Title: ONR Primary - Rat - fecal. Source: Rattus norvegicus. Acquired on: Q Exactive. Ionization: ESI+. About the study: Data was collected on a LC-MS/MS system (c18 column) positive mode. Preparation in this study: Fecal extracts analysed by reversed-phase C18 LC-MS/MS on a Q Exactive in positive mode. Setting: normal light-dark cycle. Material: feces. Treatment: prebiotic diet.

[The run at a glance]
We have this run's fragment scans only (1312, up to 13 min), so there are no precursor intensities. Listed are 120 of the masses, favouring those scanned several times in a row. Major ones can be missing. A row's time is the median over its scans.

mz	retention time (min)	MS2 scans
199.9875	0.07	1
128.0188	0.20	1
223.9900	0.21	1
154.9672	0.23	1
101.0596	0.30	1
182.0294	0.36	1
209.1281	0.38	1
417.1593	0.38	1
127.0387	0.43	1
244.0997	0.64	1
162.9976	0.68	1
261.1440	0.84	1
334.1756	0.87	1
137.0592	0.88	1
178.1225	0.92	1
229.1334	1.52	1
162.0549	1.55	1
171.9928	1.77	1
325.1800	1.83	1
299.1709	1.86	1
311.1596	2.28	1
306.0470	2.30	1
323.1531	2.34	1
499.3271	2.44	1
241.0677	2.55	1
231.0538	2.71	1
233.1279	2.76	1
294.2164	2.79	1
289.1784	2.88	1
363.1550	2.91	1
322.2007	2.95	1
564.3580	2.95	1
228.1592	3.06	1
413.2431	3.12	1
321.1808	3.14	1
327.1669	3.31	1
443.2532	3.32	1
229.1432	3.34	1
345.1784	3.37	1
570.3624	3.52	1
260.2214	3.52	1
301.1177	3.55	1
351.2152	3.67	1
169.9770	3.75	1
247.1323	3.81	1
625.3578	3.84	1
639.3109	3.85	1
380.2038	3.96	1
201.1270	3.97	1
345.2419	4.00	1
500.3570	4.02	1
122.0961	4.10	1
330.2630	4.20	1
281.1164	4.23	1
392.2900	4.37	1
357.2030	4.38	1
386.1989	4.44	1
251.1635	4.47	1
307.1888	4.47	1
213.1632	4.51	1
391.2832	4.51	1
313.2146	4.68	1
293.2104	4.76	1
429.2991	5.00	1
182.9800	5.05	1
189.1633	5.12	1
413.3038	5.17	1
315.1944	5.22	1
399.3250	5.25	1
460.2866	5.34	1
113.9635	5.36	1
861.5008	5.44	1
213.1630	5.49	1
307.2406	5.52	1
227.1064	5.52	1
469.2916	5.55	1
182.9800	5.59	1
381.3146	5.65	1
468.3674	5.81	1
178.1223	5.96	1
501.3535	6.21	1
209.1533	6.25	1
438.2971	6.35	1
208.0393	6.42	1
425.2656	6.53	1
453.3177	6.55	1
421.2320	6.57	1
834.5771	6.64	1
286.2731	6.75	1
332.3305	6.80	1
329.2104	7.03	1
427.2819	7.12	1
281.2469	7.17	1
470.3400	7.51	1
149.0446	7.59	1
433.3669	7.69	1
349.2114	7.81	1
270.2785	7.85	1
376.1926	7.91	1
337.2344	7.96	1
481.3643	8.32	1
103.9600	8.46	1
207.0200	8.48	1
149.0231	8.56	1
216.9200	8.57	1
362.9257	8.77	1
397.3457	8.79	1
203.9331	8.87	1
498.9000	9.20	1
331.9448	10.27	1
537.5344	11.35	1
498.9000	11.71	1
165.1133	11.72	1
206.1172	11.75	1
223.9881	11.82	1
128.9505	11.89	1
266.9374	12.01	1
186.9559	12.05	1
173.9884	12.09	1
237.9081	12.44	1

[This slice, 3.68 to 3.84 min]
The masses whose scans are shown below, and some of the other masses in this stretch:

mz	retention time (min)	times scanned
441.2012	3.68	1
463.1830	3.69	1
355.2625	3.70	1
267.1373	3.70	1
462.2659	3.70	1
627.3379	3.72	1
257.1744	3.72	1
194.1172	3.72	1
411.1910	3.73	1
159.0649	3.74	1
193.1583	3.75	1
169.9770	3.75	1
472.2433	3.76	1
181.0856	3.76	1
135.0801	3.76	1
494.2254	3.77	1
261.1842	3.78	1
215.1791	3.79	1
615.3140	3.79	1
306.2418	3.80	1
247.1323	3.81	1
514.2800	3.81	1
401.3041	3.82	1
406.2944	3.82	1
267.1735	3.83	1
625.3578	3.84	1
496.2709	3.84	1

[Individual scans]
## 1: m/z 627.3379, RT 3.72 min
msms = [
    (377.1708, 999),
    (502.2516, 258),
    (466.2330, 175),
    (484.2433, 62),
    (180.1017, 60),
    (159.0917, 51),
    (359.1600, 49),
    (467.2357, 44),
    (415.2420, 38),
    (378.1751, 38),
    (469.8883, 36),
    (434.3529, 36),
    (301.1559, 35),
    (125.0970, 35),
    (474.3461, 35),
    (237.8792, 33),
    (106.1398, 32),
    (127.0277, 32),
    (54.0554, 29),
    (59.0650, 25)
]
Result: Best ion formula, uncertain: C33H47N4O8+. Estimated probability 0.63.
Peaks: 484.2433: C26H34N3O6+; 466.2330: C26H32N3O5+; 377.1708: C19H25N2O6+; 359.1600: C19H23N2O5+; 180.1017: C10H14NO2+; 159.0917: C10H11N2+

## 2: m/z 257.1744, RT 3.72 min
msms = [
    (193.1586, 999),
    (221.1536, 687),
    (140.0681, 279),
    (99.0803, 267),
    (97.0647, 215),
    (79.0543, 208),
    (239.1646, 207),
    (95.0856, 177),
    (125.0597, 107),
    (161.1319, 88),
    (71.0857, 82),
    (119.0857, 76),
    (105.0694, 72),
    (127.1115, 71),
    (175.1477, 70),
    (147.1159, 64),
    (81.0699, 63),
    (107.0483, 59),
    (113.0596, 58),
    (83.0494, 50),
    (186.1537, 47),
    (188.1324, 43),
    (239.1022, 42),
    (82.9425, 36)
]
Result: Composition C14H25O4+; not identified further. Estimated probability 1.00.
Peaks: 239.1646: C14H23O3+; 221.1536: C14H21O2+; 193.1586: C13H21O+; 175.1477: C13H19+; 161.1319: C12H17+; 147.1159: C11H15+; 127.1115: C8H15O+; 125.0597: C7H9O2+; 119.0857: C9H11+; 113.0596: C6H9O2+; 107.0483: C7H7O+; 105.0694: C8H9+; 99.0803: C6H11O+; 97.0647: C6H9O+; 95.0856: C7H11+; 83.0494: C5H7O+; 81.0699: C6H9+; 79.0543: C6H7+; 71.0857: C5H11+

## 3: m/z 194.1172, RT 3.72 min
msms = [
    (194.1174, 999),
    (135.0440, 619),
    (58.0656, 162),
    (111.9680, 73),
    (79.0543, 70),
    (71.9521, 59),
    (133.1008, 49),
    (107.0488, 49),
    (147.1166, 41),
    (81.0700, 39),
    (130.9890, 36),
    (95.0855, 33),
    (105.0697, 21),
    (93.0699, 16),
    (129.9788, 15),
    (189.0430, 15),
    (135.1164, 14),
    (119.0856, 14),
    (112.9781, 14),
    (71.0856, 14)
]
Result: Composition C11H16NO2+; not identified further. Estimated probability 1.00.
Peaks: 194.1174: precursor; 135.0440: C8H7O2+; 133.1008: C10H13+; 107.0488: C7H7O+; 95.0855: C7H11+; 81.0700: C6H9+; 79.0543: C6H7+; 58.0656: C3H8N+

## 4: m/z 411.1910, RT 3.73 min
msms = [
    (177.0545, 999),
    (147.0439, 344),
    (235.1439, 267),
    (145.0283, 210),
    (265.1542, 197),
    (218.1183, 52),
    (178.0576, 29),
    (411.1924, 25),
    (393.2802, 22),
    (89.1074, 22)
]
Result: [M+H]+ of C23H26N2O5, probably COc1cc(C=CC(=O)NCCCCNC(=O)C=Cc2ccc(O)cc2)ccc1O. Estimated probability 0.72.
Peaks: 411.1924: precursor; 265.1542: C14H21N2O3+; 235.1439: C13H19N2O2+; 218.1183: C13H16NO2+; 177.0545: C10H9O3+ feruloyl acylium; 147.0439: C9H7O2+ coumaroyl acylium; 145.0283: C9H5O2+
Structure candidates for C23H26N2O5 [M+H]+, most likely first: COc1cc(C=CC(=O)NCCCCNC(=O)C=Cc2ccc(O)cc2)ccc1O, p=0.72; Coumaroyl feruloylputrescine, COc1cc(C=CC(=O)N(CCCCN)C(=O)C=Cc2ccc(O)cc2)ccc1O, p=0.04; something else, p=0.24

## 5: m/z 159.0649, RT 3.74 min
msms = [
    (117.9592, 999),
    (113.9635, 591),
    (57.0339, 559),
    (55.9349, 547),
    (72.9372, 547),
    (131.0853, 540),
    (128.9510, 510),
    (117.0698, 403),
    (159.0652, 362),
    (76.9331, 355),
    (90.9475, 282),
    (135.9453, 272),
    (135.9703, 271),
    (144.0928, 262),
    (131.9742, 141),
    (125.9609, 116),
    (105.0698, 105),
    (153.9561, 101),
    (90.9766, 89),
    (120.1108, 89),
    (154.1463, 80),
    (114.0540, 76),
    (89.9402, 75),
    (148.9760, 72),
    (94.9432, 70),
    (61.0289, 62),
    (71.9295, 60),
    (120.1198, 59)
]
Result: Best ion formula, uncertain: C7H11O4+. This scan alone may not settle the call. Much of the strong signal is not assigned to this ion.

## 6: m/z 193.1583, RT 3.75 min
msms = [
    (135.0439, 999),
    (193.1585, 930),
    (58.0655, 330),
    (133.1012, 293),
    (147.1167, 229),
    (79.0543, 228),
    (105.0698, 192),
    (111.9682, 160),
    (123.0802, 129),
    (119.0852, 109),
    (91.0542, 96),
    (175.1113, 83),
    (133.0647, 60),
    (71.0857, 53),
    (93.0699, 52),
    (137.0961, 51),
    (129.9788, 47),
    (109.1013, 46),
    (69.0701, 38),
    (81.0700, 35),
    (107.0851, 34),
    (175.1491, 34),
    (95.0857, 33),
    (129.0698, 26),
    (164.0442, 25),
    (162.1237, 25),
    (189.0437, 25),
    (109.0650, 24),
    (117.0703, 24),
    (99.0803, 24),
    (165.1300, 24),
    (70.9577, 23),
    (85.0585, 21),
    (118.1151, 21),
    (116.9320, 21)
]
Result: Composition C13H21O+; not identified further.

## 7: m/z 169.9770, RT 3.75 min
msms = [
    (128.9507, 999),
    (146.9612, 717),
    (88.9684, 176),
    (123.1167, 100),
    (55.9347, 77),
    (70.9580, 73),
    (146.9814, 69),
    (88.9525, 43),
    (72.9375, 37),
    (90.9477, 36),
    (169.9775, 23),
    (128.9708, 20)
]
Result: Reads as inorganic or metal-containing ion. Estimated probability 0.80.

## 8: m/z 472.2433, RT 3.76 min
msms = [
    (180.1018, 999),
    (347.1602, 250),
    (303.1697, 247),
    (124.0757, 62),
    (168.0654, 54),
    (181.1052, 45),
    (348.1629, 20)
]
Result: Composition C25H34N3O6+; not identified further. This scan alone may not settle the call. Estimated probability 0.92.
Peaks: 347.1602: C18H23N2O5+; 303.1697: C17H23N2O3+; 180.1018: C10H14NO2+; 168.0654: C8H10NO3+; 124.0757: C7H10NO+

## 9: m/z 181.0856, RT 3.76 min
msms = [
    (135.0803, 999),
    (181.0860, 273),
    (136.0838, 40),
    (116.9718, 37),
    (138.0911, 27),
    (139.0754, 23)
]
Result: C10H13O3+; most likely C10H12O3 as [M+H]+. No structure assigned. Estimated probability 0.96.
Peaks: 181.0860: precursor; 135.0803: C9H11O+

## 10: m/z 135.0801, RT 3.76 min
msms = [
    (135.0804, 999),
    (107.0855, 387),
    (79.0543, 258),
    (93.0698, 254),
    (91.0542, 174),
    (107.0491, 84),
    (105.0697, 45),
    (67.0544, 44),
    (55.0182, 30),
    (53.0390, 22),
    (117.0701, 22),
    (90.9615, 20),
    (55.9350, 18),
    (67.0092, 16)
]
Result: Composition C9H11O+; not identified further. Estimated probability 1.00.
Peaks: 135.0804: precursor; 117.0701: C9H9+; 107.0855: C8H11+; 107.0491: C7H7O+; 105.0697: C8H9+; 93.0698: C7H9+; 91.0542: C7H7+; 79.0543: C6H7+; 67.0544: C5H7+; 55.0182: C3H3O+; 53.0390: C4H5+

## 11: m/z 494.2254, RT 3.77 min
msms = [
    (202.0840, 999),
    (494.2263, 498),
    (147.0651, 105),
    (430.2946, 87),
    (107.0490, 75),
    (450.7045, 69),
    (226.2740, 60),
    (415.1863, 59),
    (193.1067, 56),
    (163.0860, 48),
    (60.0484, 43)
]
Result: Best ion formula, uncertain: C25H33N3NaO6+. Another ion of the same compound would help confirm this. Estimated probability 0.84.
Peaks: 494.2263: precursor; 202.0840: C10H13NNaO2+; 193.1067: C8H17O5+; 163.0860: C9H11N2O+; 147.0651: C6H11O4+; 107.0490: C7H7O+

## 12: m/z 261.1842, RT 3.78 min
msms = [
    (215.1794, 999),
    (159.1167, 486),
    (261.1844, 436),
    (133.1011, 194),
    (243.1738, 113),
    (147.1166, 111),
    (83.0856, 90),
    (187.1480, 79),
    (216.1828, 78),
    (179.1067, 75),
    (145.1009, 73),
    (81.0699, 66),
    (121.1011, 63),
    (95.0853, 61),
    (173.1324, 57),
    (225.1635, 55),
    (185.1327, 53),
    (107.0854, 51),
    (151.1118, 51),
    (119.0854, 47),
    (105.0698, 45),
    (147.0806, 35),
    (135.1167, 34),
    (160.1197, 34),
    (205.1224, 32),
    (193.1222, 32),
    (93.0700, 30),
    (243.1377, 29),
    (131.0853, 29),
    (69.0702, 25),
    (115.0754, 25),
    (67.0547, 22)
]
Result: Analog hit: (5xi,9xi,13alpha)-Pimara-7,15-dien-18-oic acid | C=CC1(C)CCC2C(=CCC3C(C)(C(=O)O)CCCC23C)C1 | [M+H]+ | delta -42.0470 | -C3H6. 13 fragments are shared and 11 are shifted. Ion C17H25O2+, neutral C17H24O2. Treat the relationship as a lead only.
Peaks: 261.1844: precursor; 243.1738: C17H23O+; 225.1635: C17H21+; 215.1794: C16H23+; 205.1224: C13H17O2+; 193.1222: C12H17O2+; 187.1480: C14H19+; 185.1327: C14H17+; 179.1067: C11H15O2+; 173.1324: C13H17+; 159.1167: C12H15+; 151.1118: C10H15O+; 147.1166: C11H15+; 147.0806: C10H11O+; 145.1009: C11H13+; 135.1167: C10H15+; 133.1011: C10H13+; 131.0853: C10H11+; 121.1011: C9H13+; 119.0854: C9H11+; 107.0854: C8H11+; 105.0698: C8H9+; 95.0853: C7H11+; 93.0700: C7H9+; 83.0856: C6H11+; 81.0699: C6H9+; 67.0547: C5H7+

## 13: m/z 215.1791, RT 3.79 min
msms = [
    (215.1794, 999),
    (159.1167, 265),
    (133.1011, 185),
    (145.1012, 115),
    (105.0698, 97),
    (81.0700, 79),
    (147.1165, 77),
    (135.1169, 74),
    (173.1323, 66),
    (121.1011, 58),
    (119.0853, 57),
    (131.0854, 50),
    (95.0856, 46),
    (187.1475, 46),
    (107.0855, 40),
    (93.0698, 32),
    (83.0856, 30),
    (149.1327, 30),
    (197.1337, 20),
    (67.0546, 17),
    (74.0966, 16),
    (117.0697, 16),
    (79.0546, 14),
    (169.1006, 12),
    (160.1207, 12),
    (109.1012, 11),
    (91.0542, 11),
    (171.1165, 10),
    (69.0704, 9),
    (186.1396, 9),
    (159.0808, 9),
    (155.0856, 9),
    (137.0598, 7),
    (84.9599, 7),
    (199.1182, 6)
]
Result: Composition C16H23+; not identified further. Estimated probability 1.00.
Peaks: 215.1794: precursor; 187.1475: C14H19+; 173.1323: C13H17+; 159.1167: C12H15+; 149.1327: C11H17+; 147.1165: C11H15+; 145.1012: C11H13+; 135.1169: C10H15+; 133.1011: C10H13+; 131.0854: C10H11+; 121.1011: C9H13+; 119.0853: C9H11+; 117.0697: C9H9+; 109.1012: C8H13+; 107.0855: C8H11+; 105.0698: C8H9+; 95.0856: C7H11+; 93.0698: C7H9+; 91.0542: C7H7+; 83.0856: C6H11+; 81.0700: C6H9+; 79.0546: C6H7+; 67.0546: C5H7+

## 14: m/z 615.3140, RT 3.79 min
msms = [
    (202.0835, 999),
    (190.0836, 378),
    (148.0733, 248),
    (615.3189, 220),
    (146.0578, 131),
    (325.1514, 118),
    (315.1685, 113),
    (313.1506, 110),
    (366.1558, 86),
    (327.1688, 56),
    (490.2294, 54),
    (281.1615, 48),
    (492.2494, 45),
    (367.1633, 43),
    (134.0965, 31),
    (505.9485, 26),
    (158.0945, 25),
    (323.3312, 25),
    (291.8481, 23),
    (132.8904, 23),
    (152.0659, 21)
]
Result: [M+Na]+ of C33H44N4O6; best candidate, uncertain: Urobilinogen, CCC1=C(C)C(Cc2[nH]c(Cc3[nH]c(CC4NC(=O)C(C)=C4CC)c(C)c3CCC(=O)O)c(CCC(=O)O)c2C)NC1=O. Estimated probability 0.68.
Peaks: 615.3189: precursor; 490.2294: C26H33N3NaO5+; 367.1633: C19H24N2NaO4+; 327.1688: C17H24N2NaO3+; 315.1685: C16H24N2NaO3+; 313.1506: C13H21N4O5+; 202.0835: C10H13NNaO2+; 190.0836: C9H13NNaO2+; 148.0733: C7H11NNaO+; 146.0578: C7H9NNaO+
Structure candidates for C33H44N4O6 [M+Na]+, most likely first: Urobilinogen, CCC1=C(C)C(Cc2[nH]c(Cc3[nH]c(CC4NC(=O)C(C)=C4CC)c(C)c3CCC(=O)O)c(CCC(=O)O)c2C)NC1=O, p=0.68; CCC1=C(C)C(Cc2[nH]c(Cc3[nH]c(CC4NC(=O)C(CC)=C4C)c(C)c3CCC(=O)O)c(CCC(=O)O)c2C)NC1=O, p=0.08; something else, p=0.24

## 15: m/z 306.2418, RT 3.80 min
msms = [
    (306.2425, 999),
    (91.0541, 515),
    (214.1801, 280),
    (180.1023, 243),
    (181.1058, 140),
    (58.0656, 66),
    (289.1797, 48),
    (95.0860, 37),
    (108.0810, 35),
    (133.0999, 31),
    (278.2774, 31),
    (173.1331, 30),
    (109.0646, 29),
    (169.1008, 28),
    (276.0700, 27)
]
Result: C19H32NO2+; most likely C19H32NO2 as [M]+. No structure assigned. Estimated probability 0.92.
Peaks: 306.2425: precursor; 214.1801: C12H24NO2+; 180.1023: C10H14NO2+; 173.1331: C13H17+; 109.0646: C7H9O+; 108.0810: C7H10N+; 95.0860: C7H11+; 91.0541: C7H7+; 58.0656: C3H8N+
Structure candidates for C19H32NO2 [M]+, most likely first: C[N+](C)(CCCCCCCCCC(=O)O)Cc1ccccc1 (in silico), p=0.21; something else, p=0.79

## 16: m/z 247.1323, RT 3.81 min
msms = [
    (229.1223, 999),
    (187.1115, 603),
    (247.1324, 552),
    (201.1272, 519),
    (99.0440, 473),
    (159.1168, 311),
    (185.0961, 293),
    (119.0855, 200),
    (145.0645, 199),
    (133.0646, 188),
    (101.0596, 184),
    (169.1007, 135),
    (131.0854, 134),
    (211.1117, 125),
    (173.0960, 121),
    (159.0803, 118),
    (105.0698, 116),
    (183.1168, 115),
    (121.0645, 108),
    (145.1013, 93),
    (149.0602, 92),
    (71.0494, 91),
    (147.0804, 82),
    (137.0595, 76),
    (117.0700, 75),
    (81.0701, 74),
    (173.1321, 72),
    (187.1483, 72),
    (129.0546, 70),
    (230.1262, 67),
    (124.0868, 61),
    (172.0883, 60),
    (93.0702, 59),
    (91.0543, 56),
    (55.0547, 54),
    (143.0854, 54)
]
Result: Composition C15H19O3+; not identified further. Estimated probability 1.00.
Peaks: 247.1324: precursor; 229.1223: C15H17O2+; 211.1117: C15H15O+; 201.1272: C14H17O+; 187.1115: C13H15O+; 185.0961: C13H13O+; 183.1168: C14H15+; 173.1321: C13H17+; 173.0960: C12H13O+; 169.1007: C13H13+; 159.1168: C12H15+; 159.0803: C11H11O+; 149.0602: C9H9O2+; 147.0804: C10H11O+; 145.1013: C11H13+; 145.0645: C10H9O+; 143.0854: C11H11+; 137.0595: C8H9O2+; 133.0646: C9H9O+; 131.0854: C10H11+; 129.0546: C6H9O3+; 121.0645: C8H9O+; 119.0855: C9H11+; 117.0700: C9H9+; 105.0698: C8H9+; 101.0596: C5H9O2+; 99.0440: C5H7O2+; 93.0702: C7H9+; 91.0543: C7H7+; 81.0701: C6H9+; 71.0494: C4H7O+; 55.0547: C4H7+

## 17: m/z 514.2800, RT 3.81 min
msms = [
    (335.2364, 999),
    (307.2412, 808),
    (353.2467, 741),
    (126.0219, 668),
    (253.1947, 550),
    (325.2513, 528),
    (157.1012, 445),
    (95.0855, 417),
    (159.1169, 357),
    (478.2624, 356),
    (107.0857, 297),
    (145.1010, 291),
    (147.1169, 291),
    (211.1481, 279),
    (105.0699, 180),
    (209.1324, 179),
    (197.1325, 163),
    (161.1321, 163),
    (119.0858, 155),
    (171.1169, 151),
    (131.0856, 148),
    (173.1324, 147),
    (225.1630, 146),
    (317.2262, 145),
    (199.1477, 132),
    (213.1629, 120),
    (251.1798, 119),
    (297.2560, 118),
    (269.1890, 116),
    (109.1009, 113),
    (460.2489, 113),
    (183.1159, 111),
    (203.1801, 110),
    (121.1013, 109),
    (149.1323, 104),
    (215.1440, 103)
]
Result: C26H44NO7S+; most likely C26H43NO7S as [M+H]+. No structure assigned. Estimated probability 0.96.
Peaks: 478.2624: C26H40NO5S+; 460.2489: C23H40O7S+•; 353.2467: C24H33O2+; 335.2364: C24H31O+; 325.2513: C23H33O+; 317.2262: C24H29+; 307.2412: C23H31+; 269.1890: C19H25O+; 253.1947: C19H25+; 251.1798: C19H23+; 225.1630: C17H21+; 213.1629: C16H21+; 211.1481: C16H19+; 209.1324: C16H17+; 203.1801: C15H23+; 199.1477: C15H19+; 197.1325: C15H17+; 183.1159: C14H15+; 173.1324: C13H17+; 171.1169: C13H15+; 161.1321: C12H17+; 159.1169: C12H15+; 157.1012: C12H13+; 149.1323: C11H17+; 147.1169: C11H15+; 145.1010: C11H13+; 131.0856: C10H11+; 126.0219: C2H8NO3S+; 121.1013: C9H13+; 119.0858: C9H11+; 109.1009: C8H13+; 107.0857: C8H11+; 105.0699: C8H9+; 95.0855: C7H11+
Structure candidates for C26H43NO7S [M+H]+, most likely first: CC(=CCC(=O)NCCS(=O)(=O)O)C1CCC2C3C(O)C(O)C4CC(O)CCC4(C)C3CCC12C (in silico), p=0.20; CC(C=CC(=O)NCCS(=O)(=O)O)C1CCC2C3C(O)CC4CC(O)CCC4(C)C3CC(O)C12C (in silico), p=0.03; something else, p=0.77

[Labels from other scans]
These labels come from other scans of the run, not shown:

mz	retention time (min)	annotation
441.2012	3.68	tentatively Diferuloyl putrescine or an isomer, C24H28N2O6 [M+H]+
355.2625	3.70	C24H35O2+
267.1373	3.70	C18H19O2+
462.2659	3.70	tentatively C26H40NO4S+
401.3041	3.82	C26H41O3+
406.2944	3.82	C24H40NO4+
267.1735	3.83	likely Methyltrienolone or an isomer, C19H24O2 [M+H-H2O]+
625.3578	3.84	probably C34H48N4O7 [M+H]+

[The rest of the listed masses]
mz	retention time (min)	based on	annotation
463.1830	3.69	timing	probably [M+Na]+ of the molecule that gives 441.2012 (tentatively Diferuloyl putrescine or an isomer)
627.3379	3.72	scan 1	tentatively C33H47N4O8+
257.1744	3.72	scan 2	C14H25O4+
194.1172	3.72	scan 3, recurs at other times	C11H16NO2+ (perhaps background, or a peak's tail)
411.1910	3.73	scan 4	likely COc1cc(C=CC(=O)NCCCCNC(=O)C=Cc2ccc(O)cc2)ccc1O, C23H26N2O5 [M+H]+
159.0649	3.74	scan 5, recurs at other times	tentatively C7H11O4+ (the spectrum may be mixed) (perhaps background, or a peak's tail)
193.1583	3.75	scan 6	probably C13H21O+
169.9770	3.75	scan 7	probably an inorganic or metal-containing ion
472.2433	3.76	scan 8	probably C25H34N3O6+
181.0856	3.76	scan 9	probably C10H12O3 [M+H]+
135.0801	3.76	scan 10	C9H11O+
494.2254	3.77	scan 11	tentatively C25H33N3NaO6+
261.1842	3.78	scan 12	probably C17H24O2 [M+H]+
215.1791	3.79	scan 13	C16H23+
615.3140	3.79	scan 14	tentatively Urobilinogen, C33H44N4O6 [M+Na]+
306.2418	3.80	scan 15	probably C19H32NO2 [M]+
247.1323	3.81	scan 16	C15H19O3+
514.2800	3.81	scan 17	probably C26H43NO7S [M+H]+
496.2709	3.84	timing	probably [M+H-H2O]+ of the molecule that gives 514.2800 (C26H43NO7S)

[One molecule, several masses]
- At 3.68 min, 2 masses probably come from one molecule, tentatively Diferuloyl putrescine or an isomer (C24H28N2O6): 441.2012 [M+H]+ and 463.1830 [M+Na]+.
- At 3.81 min, 2 masses probably come from one molecule, C26H43NO7S: 514.2800 [M+H]+ and 496.2709 [M+H-H2O]+.